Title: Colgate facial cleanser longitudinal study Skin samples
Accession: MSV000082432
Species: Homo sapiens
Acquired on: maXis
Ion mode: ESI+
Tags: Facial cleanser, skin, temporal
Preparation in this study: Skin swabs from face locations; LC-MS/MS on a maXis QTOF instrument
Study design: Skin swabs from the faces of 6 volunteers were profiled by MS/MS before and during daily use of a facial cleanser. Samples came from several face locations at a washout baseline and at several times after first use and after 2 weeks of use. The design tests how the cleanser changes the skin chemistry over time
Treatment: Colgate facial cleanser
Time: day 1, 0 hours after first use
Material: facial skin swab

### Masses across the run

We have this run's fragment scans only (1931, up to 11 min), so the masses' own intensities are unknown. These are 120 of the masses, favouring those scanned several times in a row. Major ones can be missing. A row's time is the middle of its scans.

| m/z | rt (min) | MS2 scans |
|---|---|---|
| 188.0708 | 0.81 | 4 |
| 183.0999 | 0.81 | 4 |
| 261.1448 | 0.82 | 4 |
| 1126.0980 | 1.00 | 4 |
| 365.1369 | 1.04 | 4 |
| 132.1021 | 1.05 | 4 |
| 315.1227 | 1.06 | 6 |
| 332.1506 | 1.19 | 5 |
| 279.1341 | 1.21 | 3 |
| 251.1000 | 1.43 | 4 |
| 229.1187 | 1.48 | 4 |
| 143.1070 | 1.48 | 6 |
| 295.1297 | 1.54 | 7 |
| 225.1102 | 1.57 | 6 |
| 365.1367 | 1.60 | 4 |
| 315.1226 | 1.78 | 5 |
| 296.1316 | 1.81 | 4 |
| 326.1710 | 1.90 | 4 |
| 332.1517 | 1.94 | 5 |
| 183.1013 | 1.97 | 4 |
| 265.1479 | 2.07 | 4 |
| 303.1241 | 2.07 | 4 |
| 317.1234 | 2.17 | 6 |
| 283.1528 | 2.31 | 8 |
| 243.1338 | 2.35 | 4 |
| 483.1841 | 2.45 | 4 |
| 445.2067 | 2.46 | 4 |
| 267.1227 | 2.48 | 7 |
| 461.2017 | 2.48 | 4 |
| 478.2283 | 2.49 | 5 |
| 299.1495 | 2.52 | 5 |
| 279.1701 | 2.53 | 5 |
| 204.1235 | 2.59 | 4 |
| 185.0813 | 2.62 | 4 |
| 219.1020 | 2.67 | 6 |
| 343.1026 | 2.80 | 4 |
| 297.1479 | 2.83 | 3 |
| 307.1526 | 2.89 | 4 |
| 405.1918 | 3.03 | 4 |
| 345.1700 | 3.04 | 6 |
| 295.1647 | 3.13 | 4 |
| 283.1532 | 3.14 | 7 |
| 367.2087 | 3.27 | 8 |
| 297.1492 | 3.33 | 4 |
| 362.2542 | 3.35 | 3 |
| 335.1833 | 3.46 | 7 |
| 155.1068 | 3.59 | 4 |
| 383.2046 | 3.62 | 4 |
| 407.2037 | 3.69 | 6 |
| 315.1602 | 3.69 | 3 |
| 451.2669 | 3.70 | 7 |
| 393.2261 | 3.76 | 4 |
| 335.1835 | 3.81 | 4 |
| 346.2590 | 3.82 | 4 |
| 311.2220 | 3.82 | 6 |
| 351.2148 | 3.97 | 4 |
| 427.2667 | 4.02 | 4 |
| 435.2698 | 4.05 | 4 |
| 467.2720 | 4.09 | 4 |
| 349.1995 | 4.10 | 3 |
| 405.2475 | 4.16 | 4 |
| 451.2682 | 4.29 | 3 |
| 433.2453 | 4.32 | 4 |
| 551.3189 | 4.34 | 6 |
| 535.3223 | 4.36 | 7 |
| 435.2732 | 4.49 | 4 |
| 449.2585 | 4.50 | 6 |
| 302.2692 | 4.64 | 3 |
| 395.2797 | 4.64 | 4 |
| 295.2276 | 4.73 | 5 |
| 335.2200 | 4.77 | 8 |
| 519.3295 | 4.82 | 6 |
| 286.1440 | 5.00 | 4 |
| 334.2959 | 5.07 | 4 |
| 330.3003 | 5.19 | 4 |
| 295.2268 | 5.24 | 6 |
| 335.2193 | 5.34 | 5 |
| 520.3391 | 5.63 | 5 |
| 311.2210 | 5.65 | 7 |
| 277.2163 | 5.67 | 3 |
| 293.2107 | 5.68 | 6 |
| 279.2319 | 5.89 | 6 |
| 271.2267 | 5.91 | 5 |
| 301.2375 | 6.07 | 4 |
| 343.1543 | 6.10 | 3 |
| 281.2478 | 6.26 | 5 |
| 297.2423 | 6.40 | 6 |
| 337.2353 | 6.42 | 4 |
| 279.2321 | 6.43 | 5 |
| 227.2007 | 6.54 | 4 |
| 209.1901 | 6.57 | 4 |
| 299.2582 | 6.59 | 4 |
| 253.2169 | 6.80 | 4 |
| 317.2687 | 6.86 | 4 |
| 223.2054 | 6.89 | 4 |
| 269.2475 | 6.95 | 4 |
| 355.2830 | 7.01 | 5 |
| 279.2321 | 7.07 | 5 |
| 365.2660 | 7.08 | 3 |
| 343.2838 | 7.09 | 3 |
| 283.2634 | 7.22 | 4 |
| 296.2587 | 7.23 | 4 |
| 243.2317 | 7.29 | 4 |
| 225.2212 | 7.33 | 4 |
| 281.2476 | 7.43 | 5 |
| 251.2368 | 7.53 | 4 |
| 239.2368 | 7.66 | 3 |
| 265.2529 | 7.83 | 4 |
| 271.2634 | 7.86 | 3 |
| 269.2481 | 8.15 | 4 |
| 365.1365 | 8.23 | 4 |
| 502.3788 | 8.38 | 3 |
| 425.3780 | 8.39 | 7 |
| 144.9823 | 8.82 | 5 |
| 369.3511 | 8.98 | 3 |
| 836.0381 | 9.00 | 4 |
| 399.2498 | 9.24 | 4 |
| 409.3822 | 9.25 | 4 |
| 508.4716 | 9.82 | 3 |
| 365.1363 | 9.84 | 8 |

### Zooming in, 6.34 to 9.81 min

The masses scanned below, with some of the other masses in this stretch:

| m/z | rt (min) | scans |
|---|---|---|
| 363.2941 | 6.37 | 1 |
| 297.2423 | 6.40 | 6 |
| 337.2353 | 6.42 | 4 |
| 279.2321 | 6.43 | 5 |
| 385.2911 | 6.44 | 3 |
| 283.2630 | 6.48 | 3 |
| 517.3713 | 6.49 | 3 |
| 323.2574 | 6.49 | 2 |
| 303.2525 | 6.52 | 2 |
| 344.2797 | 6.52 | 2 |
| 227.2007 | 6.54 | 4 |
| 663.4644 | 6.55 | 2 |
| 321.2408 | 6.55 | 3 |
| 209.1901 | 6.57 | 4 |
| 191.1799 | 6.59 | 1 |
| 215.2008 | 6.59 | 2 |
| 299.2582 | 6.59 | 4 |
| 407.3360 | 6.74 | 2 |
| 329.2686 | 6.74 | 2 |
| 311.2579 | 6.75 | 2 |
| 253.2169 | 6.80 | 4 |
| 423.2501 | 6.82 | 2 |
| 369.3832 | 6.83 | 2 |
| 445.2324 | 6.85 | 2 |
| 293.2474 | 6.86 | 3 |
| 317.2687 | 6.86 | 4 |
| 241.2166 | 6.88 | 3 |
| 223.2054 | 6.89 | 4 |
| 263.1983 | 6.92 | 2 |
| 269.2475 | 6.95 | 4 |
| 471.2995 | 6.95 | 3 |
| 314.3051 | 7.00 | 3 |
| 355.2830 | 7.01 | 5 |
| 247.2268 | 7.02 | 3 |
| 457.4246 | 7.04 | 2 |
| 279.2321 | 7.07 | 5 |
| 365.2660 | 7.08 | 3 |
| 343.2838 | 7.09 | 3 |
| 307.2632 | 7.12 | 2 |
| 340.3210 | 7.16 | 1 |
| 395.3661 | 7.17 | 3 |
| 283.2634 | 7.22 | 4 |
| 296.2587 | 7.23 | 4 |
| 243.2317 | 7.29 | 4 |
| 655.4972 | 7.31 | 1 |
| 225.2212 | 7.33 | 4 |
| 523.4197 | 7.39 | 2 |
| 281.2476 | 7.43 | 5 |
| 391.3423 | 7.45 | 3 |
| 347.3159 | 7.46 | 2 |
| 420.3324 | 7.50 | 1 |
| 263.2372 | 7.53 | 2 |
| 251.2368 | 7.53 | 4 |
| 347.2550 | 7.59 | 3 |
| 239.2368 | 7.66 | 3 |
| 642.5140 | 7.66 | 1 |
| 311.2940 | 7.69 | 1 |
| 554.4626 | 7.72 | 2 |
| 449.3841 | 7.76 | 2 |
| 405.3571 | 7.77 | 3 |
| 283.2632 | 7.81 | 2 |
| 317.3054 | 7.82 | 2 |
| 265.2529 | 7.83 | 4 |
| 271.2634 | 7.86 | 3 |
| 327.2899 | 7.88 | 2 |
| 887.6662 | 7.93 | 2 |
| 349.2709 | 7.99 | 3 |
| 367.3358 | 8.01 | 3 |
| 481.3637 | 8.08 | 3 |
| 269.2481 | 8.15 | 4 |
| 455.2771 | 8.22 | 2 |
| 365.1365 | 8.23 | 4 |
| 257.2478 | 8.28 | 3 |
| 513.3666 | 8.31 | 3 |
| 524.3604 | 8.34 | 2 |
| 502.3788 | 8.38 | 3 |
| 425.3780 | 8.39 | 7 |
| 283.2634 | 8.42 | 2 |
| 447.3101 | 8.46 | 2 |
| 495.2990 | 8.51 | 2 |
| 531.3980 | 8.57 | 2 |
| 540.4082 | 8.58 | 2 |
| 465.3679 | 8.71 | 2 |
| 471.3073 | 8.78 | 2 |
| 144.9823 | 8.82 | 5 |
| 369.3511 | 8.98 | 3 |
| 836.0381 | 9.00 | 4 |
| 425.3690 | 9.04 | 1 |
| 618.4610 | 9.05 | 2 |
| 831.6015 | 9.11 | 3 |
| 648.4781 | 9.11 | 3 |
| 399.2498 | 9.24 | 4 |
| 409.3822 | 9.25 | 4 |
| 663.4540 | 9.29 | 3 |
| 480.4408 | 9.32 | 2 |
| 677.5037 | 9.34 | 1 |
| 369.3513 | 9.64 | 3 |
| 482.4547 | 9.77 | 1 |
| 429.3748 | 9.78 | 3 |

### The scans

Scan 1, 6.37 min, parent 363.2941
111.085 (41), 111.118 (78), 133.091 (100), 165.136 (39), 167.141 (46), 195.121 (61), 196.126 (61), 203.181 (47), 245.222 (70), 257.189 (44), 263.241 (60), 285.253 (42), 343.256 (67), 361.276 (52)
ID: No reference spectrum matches. No confident formula. Fragments with one fitting formula: 111.118 C8H15+.

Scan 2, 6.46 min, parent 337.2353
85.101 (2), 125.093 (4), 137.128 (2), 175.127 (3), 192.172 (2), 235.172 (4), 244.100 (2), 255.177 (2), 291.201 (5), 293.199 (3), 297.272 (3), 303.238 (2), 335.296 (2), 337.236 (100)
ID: Ion formula C20H33O4+; adduct and structure open. A better scan would help confirm this.

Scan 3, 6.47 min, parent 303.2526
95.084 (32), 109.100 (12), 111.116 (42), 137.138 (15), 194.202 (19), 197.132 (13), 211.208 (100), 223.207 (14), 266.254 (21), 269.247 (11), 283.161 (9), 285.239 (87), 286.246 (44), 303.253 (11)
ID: Ion formula C17H35O4+; adduct and structure open. A better scan would help confirm this.

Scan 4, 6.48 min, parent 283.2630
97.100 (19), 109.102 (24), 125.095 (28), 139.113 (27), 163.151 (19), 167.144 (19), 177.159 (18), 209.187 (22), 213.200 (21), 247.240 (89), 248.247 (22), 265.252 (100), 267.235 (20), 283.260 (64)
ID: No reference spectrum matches. No confident formula. Fragments with one fitting formula: 167.144 C11H19O+, 139.113 C9H15O+, 109.102 C8H13+.

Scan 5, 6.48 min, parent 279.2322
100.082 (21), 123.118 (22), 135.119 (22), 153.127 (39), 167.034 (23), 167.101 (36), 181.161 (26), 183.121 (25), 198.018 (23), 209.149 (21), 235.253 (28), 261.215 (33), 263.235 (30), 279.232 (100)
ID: Tentative composition C18H31O2+. Some main peaks are unassigned, so the spectrum may be mixed.

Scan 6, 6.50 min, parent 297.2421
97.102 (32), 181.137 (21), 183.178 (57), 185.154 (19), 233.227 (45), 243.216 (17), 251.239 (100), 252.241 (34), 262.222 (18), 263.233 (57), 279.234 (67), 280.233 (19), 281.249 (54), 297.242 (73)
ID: Ion formula C18H33O3+; adduct and structure open.

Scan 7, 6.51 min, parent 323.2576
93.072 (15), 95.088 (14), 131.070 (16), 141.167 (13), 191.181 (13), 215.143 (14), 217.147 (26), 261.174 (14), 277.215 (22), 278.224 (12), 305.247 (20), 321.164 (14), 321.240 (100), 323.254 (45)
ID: Ion formula C20H35O3+; adduct and structure open.

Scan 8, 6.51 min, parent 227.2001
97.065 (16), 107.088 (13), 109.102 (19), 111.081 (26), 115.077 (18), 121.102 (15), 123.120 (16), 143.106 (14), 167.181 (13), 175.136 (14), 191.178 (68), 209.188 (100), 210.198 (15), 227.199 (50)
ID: Ion formula C14H27O2+; adduct and structure open. A better scan would help confirm this.

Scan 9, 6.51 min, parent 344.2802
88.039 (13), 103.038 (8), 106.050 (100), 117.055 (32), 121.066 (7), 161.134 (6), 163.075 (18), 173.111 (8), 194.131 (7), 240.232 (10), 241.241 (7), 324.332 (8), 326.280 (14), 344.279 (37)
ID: Tentative composition C19H38NO4+. Class: Carboxylic acids and derivatives.
Fragment ions: 88.039 C3H6NO2+; 103.038 C4H7O3+; 106.050 C3H8NO3+; 117.055 C5H9O3+; 121.066 C8H9O+; 163.075 C10H11O2+; 240.232 C15H30NO+; 344.279 C19H38NO4+ (precursor)

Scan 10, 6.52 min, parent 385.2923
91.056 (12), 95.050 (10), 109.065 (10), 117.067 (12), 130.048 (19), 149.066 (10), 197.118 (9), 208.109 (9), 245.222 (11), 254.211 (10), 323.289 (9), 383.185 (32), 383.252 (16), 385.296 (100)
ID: Ion formula C20H42NaO5+; adduct and structure open. Another ion of the same compound would help confirm this.

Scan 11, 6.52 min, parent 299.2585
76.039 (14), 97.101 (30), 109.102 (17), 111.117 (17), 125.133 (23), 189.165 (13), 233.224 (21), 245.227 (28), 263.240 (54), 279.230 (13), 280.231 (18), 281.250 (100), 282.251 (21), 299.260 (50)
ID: Ion formula C18H35O3+; adduct and structure open. A better scan would help confirm this.
Fragment ions: 97.101 C7H13+; 109.102 C8H13+; 111.117 C8H15+; 125.133 C9H17+; 245.227 C18H29+; 281.250 C18H33O2+; 299.260 C18H35O3+ (precursor)

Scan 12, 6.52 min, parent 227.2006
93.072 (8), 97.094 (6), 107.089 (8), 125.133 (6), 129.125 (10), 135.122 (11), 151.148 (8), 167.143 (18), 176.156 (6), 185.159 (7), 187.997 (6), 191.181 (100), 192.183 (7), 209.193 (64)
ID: Likely formula C14H26O2 ([M+H]+, ion C14H27O2+). Class: Lactones.
Fragment ions: 125.133 C9H17+; 151.148 C11H19+; 167.143 C11H19O+; 191.181 C14H23+
Possible structures for C14H26O2 [M+H]+ (probability): gamma-Tetradecalactone, CCCCCCCCCCC1CCC(=O)O1 (19%); not listed (81%)

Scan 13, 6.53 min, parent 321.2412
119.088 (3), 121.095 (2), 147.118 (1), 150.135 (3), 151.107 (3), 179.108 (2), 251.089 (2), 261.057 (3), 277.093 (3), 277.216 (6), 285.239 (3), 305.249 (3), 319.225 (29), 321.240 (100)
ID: Ion formula C18H34NaO3+; adduct and structure open. Another ion of the same compound would help confirm this.

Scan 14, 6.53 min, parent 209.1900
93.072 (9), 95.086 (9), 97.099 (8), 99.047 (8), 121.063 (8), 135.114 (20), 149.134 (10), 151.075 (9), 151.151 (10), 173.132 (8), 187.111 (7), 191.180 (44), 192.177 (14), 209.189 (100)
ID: Likely formula C14H24O ([M+H]+, ion C14H25O+).

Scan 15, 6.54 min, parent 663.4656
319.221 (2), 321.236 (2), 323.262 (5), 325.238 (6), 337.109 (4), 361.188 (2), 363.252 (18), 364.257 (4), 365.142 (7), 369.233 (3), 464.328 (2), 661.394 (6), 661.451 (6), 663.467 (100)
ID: Tentative composition C33H68NaO11+. Another ion of the same compound would help confirm this.

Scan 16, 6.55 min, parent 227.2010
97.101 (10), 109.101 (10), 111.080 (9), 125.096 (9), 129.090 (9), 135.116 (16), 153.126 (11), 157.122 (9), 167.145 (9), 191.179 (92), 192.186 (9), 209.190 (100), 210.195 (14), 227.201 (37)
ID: [M+H]+ of C14H26O2; a weak lead is delta-Tetradecalactone, CCCCCCCCCC1CCCC(=O)O1 or something close to it. Class: Lactones.
Fragment ions: 97.101 C7H13+; 109.101 C8H13+; 111.080 C7H11O+; 125.096 C8H13O+; 153.126 C10H17O+; 157.122 C9H17O2+; 167.145 C11H19O+; 191.179 C14H23+; 209.190 C14H25O+; 227.201 C14H27O2+ (precursor)
Possible structures for C14H26O2 [M+H]+ (probability): delta-Tetradecalactone, CCCCCCCCCC1CCCC(=O)O1 (36%); gamma-Tetradecalactone, CCCCCCCCCCC1CCC(=O)O1 (7%); 8-heptyloxocan-2-one, CCCCCCCC1CCCCCC(=O)O1 (4%); not listed (53%)

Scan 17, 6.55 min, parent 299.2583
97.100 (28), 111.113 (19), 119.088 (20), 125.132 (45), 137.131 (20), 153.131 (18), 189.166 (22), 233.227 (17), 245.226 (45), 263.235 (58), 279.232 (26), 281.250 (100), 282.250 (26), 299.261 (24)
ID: Ion formula C18H35O3+; adduct and structure open.

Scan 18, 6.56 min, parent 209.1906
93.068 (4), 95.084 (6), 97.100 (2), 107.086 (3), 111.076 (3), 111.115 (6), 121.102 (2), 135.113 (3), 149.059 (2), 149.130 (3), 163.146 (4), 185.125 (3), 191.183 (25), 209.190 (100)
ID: Likely formula C14H24O ([M+H]+, ion C14H25O+).

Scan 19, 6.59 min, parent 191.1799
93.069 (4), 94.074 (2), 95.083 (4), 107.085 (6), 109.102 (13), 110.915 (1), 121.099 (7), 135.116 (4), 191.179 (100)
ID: Elutes with scan 14, and the two masses fit one molecule, C14H24O, as [M+H]+ there and [M+H-H2O]+ here. The ion is then C14H23+.
Fragment ions: 93.069 C7H9+; 107.085 C8H11+; 109.102 C8H13+; 135.116 C10H15+; 191.179 C14H23+ (precursor)

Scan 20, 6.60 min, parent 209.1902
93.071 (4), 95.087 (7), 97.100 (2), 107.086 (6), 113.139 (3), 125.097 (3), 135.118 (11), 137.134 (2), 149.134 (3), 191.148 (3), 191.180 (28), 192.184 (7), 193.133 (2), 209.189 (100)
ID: Likely formula C14H26O2 ([M+H-H2O]+, ion C14H25O+). A better scan would help confirm this.
Fragment ions: 93.071 C7H9+; 107.086 C8H11+; 125.097 C8H13O+; 135.118 C10H15+; 149.134 C11H17+; 191.180 C14H23+; 209.189 C14H25O+ (precursor)

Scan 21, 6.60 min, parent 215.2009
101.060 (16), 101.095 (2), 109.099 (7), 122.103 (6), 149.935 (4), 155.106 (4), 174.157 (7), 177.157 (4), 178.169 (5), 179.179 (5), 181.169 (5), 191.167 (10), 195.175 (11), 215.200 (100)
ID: Ion formula C13H27O2+; adduct and structure open. A better scan would help confirm this.

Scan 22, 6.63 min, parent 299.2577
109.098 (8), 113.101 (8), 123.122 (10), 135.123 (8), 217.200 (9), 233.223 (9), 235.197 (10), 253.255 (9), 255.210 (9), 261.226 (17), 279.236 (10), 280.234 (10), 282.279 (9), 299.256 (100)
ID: Tentative composition C18H35O3+.

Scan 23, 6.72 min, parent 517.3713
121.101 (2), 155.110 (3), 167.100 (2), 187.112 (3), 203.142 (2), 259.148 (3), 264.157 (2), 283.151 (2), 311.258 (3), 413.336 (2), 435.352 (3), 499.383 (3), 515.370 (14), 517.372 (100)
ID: Tentative composition C26H54NaO8+. Another ion of the same compound would help confirm this.

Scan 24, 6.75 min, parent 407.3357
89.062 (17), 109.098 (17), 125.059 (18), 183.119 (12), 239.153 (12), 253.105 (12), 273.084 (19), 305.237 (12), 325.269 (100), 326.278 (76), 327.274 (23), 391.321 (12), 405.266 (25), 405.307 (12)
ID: Ion formula C22H47O6+; adduct and structure open. A better scan would help confirm this. Some main peaks are unassigned, so the spectrum may be mixed.

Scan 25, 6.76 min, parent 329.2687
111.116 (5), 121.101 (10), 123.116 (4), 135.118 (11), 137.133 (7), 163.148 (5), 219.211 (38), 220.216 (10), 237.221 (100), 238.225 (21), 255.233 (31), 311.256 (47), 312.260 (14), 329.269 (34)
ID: Likely the lipid MG 16:1 (C19H36O4, [M+H]+).
Fragment ions: 111.116 C8H15+; 121.101 C9H13+; 123.116 C9H15+; 135.118 C10H15+; 137.133 C10H17+; 163.148 C12H19+; 219.211 C16H27+; 237.221 C16H29O+; 255.233 C16H31O2+; 329.269 C19H37O4+ (precursor)

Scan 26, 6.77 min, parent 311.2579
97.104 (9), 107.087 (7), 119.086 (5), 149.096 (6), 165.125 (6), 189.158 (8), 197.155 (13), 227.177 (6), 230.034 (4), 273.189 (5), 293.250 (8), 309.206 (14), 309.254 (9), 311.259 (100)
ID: Tentative composition C19H35O3+.

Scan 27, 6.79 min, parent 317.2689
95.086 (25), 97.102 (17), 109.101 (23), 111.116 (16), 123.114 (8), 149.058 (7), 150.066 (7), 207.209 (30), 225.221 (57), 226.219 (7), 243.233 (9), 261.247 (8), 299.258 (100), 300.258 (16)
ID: Likely the lipid MG 15:0 (C18H36O4, [M+H]+).
Fragment ions: 95.086 C7H11+; 97.102 C7H13+; 109.101 C8H13+; 111.116 C8H15+; 225.221 C15H29O+; 243.233 C15H31O2+; 299.258 C18H35O3+

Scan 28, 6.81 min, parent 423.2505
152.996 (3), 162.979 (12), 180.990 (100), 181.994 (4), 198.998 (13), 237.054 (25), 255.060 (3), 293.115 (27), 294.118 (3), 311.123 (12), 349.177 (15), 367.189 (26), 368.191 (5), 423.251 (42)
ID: Likely dibutyl 2-dibutoxyphosphorylbutanedioate, CCCCOC(=O)CC(C(=O)OCCCC)P(=O)(OCCCC)OCCCC (C20H39O7P, [M+H]+).
Fragment ions: 162.979 C4H4O5P+; 180.990 C4H6O6P+; 237.054 C8H14O6P+; 293.115 C12H22O6P+; 349.177 C16H30O6P+; 367.189 C16H32O7P+; 423.251 C20H40O7P+ (precursor)
Possible structures for C20H39O7P [M+H]+ (probability): dibutyl 2-dibutoxyphosphorylbutanedioate, CCCCOC(=O)CC(C(=O)OCCCC)P(=O)(OCCCC)OCCCC (76%); not listed (24%)

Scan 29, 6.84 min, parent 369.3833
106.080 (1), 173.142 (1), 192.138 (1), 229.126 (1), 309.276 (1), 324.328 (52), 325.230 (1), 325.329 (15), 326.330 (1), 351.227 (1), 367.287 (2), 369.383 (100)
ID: [M+H]+ of C23H48N2O; a weak lead is Stearamidopropyl dimethylamine, CCCCCCCCCCCCCCCCCC(=O)NCCCN(C)C or something close to it. A better scan would help confirm this.
Fragment ions: 324.328 C21H42NO+; 369.383 C23H49N2O+ (precursor)

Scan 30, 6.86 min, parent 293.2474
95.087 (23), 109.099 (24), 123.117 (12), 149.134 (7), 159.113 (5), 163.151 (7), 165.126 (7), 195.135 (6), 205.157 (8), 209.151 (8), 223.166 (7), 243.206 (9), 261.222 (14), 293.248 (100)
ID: Ion formula C19H33O2+; adduct and structure open. A better scan would help confirm this.

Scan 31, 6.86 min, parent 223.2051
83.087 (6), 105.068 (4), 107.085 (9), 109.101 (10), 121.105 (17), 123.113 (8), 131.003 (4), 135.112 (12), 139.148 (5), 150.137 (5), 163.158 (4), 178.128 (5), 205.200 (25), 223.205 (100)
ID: Likely formula C15H26O ([M+H]+, ion C15H27O+).

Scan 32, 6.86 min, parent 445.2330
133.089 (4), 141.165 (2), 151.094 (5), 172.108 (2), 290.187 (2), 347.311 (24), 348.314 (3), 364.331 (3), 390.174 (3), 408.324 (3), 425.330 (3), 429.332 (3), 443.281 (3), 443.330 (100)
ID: Comes out with scan 28, and the two masses fit one molecule, C20H39O7P, as [M+H]+ there and [M+Na]+ here. So this ion is probably C20H39NaO7P+.

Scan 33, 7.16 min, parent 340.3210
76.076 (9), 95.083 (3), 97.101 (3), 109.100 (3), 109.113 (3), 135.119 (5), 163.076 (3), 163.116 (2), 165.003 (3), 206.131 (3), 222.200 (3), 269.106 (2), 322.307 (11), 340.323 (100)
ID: Ion formula C21H42NO2+; adduct and structure open.

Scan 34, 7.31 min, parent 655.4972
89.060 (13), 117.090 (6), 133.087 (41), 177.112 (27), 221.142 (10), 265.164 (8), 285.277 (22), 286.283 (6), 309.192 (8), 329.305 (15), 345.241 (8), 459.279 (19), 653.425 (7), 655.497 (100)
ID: Likely formula C34H70O11 ([M+H]+, ion C34H71O11+). Class: Organooxygen compounds.
Fragment ions: 89.060 C4H9O2+; 133.087 C6H13O3+; 177.112 C8H17O4+; 265.164 C12H25O6+; 285.277 C18H37O2+; 309.192 C14H29O7+; 329.305 C20H41O3+; 345.241 C22H33O3+; 459.279 C20H43O11+; 655.497 C34H71O11+ (precursor)
Possible structures for C34H70O11 [M+H]+ (probability): CCCCCCCCCCCCCCOCCOCCOCCOCCOCCOCCOCCOCCOCCOCCO (47%); not listed (53%)

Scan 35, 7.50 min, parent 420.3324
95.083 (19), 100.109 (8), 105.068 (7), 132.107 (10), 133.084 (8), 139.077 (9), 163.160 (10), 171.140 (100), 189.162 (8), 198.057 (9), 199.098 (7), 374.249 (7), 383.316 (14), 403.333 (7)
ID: Tentative composition C22H46NO6+. Another ion of the same compound would help confirm this. Some main peaks are unassigned, so the spectrum may be mixed.

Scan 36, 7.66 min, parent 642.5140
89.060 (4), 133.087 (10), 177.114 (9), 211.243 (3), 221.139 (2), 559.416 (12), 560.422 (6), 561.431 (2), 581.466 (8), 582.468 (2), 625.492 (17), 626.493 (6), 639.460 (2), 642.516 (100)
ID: Likely formula C33H68O10 ([M+NH4]+, ion C33H72NO10+). Class: Organooxygen compounds.
Fragment ions: 89.060 C4H9O2+; 133.087 C6H13O3+; 177.114 C8H17O4+; 211.243 C15H31+; 221.139 C10H21O5+; 581.466 C31H65O9+; 625.492 C33H69O10+; 642.516 C33H72NO10+ (precursor)
Possible structures for C33H68O10 [M+NH4]+ (probability): CCCCCCCCCCCCCCCOCCOCCOCCOCCOCCOCCOCCOCCOCCO (20%); not listed (80%)

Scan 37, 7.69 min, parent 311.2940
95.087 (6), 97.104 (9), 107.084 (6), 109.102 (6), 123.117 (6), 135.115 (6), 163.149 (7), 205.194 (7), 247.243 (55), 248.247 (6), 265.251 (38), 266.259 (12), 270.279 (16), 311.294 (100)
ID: Likely formula C20H38O2 ([M+H]+, ion C20H39O2+). Class: Fatty Acyls.
Fragment ions: 95.087 C7H11+; 109.102 C8H13+; 123.117 C9H15+; 163.149 C12H19+; 247.243 C18H31+; 265.251 C18H33O+; 311.294 C20H39O2+ (precursor)

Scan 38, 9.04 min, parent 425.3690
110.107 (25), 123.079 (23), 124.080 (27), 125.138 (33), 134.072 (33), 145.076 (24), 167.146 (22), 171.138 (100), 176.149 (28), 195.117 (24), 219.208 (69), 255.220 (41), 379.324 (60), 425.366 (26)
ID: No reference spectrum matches. No confident formula.

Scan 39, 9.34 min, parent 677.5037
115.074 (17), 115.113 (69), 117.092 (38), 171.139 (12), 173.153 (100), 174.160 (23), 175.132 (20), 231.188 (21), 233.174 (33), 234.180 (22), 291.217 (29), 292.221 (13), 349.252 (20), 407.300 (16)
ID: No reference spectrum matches. No confident formula. Fragments with one fitting formula: 174.160 C8H20N3O+, 117.092 C6H13O2+, 115.113 C7H15O+.

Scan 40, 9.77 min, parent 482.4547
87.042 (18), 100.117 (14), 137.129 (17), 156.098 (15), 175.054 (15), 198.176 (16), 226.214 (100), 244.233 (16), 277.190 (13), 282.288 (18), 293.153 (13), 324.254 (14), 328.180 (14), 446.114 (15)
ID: Ion formula C30H60NO3+; adduct and structure open. A better scan would help confirm this. Some main peaks are unassigned, so the spectrum may be mixed.

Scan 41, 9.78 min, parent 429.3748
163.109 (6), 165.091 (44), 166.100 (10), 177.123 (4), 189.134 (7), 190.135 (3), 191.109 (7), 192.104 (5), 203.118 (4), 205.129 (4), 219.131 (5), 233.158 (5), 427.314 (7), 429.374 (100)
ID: Ion formula C29H49O2+; adduct and structure open. A better scan would help confirm this.
Fragment ions: 165.091 C10H13O2+; 429.374 C29H49O2+ (precursor)

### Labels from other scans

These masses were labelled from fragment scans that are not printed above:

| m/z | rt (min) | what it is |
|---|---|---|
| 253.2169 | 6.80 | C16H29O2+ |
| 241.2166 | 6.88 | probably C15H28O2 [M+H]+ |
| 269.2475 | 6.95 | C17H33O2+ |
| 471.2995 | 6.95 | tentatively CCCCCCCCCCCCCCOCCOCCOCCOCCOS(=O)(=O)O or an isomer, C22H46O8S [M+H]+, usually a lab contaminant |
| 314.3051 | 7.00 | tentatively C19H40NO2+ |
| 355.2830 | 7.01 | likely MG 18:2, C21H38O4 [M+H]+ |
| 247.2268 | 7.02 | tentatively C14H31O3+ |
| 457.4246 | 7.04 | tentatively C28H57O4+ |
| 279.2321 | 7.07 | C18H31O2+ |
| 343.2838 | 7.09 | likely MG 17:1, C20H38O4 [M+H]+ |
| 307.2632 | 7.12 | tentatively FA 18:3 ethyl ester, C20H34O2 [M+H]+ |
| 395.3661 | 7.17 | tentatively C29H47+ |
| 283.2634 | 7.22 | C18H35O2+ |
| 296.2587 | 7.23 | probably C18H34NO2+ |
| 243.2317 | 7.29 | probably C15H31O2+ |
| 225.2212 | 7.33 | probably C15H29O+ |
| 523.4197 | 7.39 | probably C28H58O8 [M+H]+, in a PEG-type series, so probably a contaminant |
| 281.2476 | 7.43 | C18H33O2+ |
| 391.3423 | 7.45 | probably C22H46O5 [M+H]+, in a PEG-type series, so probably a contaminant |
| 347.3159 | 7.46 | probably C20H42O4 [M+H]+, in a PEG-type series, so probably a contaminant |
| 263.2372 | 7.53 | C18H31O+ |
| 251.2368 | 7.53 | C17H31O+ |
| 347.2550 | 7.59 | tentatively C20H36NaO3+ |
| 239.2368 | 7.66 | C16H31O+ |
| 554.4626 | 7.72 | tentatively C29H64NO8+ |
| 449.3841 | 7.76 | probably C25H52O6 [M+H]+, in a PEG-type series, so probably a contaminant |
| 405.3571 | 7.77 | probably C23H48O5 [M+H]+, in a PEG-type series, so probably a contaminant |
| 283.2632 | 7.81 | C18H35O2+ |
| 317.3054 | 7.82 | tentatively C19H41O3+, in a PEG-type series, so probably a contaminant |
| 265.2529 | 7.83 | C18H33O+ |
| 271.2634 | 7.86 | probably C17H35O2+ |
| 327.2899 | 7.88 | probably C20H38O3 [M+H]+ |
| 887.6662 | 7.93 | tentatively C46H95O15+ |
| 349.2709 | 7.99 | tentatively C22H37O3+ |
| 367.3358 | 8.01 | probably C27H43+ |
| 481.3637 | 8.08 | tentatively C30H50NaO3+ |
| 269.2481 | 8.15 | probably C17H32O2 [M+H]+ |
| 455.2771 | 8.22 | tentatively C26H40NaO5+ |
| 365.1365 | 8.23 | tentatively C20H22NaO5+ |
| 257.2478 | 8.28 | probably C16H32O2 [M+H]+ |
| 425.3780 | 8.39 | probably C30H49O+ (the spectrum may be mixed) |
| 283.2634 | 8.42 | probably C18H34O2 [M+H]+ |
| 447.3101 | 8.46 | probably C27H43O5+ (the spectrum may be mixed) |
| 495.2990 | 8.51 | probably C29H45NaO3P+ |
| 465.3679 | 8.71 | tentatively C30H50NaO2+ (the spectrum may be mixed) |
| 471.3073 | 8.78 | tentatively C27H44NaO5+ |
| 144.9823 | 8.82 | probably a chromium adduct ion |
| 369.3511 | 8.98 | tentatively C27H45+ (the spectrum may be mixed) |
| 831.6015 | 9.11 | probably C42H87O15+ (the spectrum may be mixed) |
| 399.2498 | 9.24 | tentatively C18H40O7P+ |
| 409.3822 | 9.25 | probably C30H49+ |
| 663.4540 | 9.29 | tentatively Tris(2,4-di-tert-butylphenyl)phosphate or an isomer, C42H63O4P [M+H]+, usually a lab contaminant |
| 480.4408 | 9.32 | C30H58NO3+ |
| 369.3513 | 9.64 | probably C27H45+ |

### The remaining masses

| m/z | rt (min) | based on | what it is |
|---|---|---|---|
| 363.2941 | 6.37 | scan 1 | no label |
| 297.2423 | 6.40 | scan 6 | probably C18H33O3+ |
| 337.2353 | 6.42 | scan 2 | probably C20H33O4+ |
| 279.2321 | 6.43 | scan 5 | tentatively C18H31O2+ (the spectrum may be mixed) |
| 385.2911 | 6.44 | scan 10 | probably C20H42NaO5+, in a PEG-type series, so probably a contaminant |
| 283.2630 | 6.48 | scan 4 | no label |
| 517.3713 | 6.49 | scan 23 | tentatively C26H54NaO8+, in a PEG-type series, so probably a contaminant |
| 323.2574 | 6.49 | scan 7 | probably C20H35O3+ |
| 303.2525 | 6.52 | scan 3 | probably C17H35O4+ |
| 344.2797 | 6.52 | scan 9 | tentatively C19H38NO4+ |
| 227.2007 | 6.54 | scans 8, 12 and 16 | tentatively delta-Tetradecalactone or an isomer, C14H26O2 [M+H]+ |
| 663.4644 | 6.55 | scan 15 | tentatively C33H68NaO11+ |
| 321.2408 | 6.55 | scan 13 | probably C18H34NaO3+ |
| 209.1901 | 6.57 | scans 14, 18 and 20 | probably C14H24O [M+H]+ |
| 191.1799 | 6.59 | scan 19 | C14H23+ |
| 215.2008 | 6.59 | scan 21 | probably C13H27O2+ |
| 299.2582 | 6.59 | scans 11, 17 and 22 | probably C18H35O3+ |
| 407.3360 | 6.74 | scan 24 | probably C22H47O6+ (the spectrum may be mixed) |
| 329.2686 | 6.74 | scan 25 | likely MG 16:1, C19H36O4 [M+H]+ |
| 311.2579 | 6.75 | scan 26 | tentatively C19H35O3+ |
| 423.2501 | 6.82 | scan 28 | likely dibutyl 2-dibutoxyphosphorylbutanedioate, C20H39O7P [M+H]+, usually a lab contaminant |
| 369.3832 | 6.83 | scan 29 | tentatively Stearamidopropyl dimethylamine or an isomer, C23H48N2O [M+H]+, usually a lab contaminant |
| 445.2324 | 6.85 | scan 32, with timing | probably [M+Na]+ of the molecule that gives 423.2501 (likely dibutyl 2-dibutoxyphosphorylbutanedioate), usually a lab contaminant |
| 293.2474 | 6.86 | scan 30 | probably C19H33O2+ |
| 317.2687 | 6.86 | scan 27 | likely MG 15:0, C18H36O4 [M+H]+ |
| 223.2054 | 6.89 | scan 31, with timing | probably [M+H-H2O]+ of the molecule that gives 241.2166 (C15H28O2) |
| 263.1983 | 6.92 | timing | probably [M+Na]+ of the molecule that gives 241.2166 (C15H28O2) |
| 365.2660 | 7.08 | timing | probably [M+Na]+ of the molecule that gives 343.2838 (likely MG 17:1) |
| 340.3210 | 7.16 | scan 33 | probably C21H42NO2+ |
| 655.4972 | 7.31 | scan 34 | probably C34H70O11 [M+H]+ |
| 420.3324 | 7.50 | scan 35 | tentatively C22H46NO6+ (the spectrum may be mixed) |
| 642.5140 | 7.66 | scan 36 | probably C33H68O10 [M+NH4]+ |
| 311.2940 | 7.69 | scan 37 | probably C20H38O2 [M+H]+ |
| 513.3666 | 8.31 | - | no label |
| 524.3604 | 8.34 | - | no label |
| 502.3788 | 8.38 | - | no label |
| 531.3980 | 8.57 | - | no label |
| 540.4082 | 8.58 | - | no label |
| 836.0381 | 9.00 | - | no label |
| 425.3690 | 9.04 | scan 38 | no label |
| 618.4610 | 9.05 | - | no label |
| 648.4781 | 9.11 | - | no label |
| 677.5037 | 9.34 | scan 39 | no label |
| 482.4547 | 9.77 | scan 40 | probably C30H60NO3+ (the spectrum may be mixed) |
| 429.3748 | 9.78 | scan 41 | probably C29H49O2+ |

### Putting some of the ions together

- At 6.82 min, 2 masses probably come from one molecule, likely dibutyl 2-dibutoxyphosphorylbutanedioate (C20H39O7P), usually a lab contaminant: 423.2501 [M+H]+ and 445.2324 [M+Na]+.
- At 6.88 min, 3 masses probably come from one molecule, C15H28O2: 241.2166 [M+H]+, 263.1983 [M+Na]+ and 223.2054 [M+H-H2O]+.
- At 7.09 min, 2 masses probably come from one molecule, likely MG 17:1 (C20H38O4): 343.2838 [M+H]+ and 365.2660 [M+Na]+.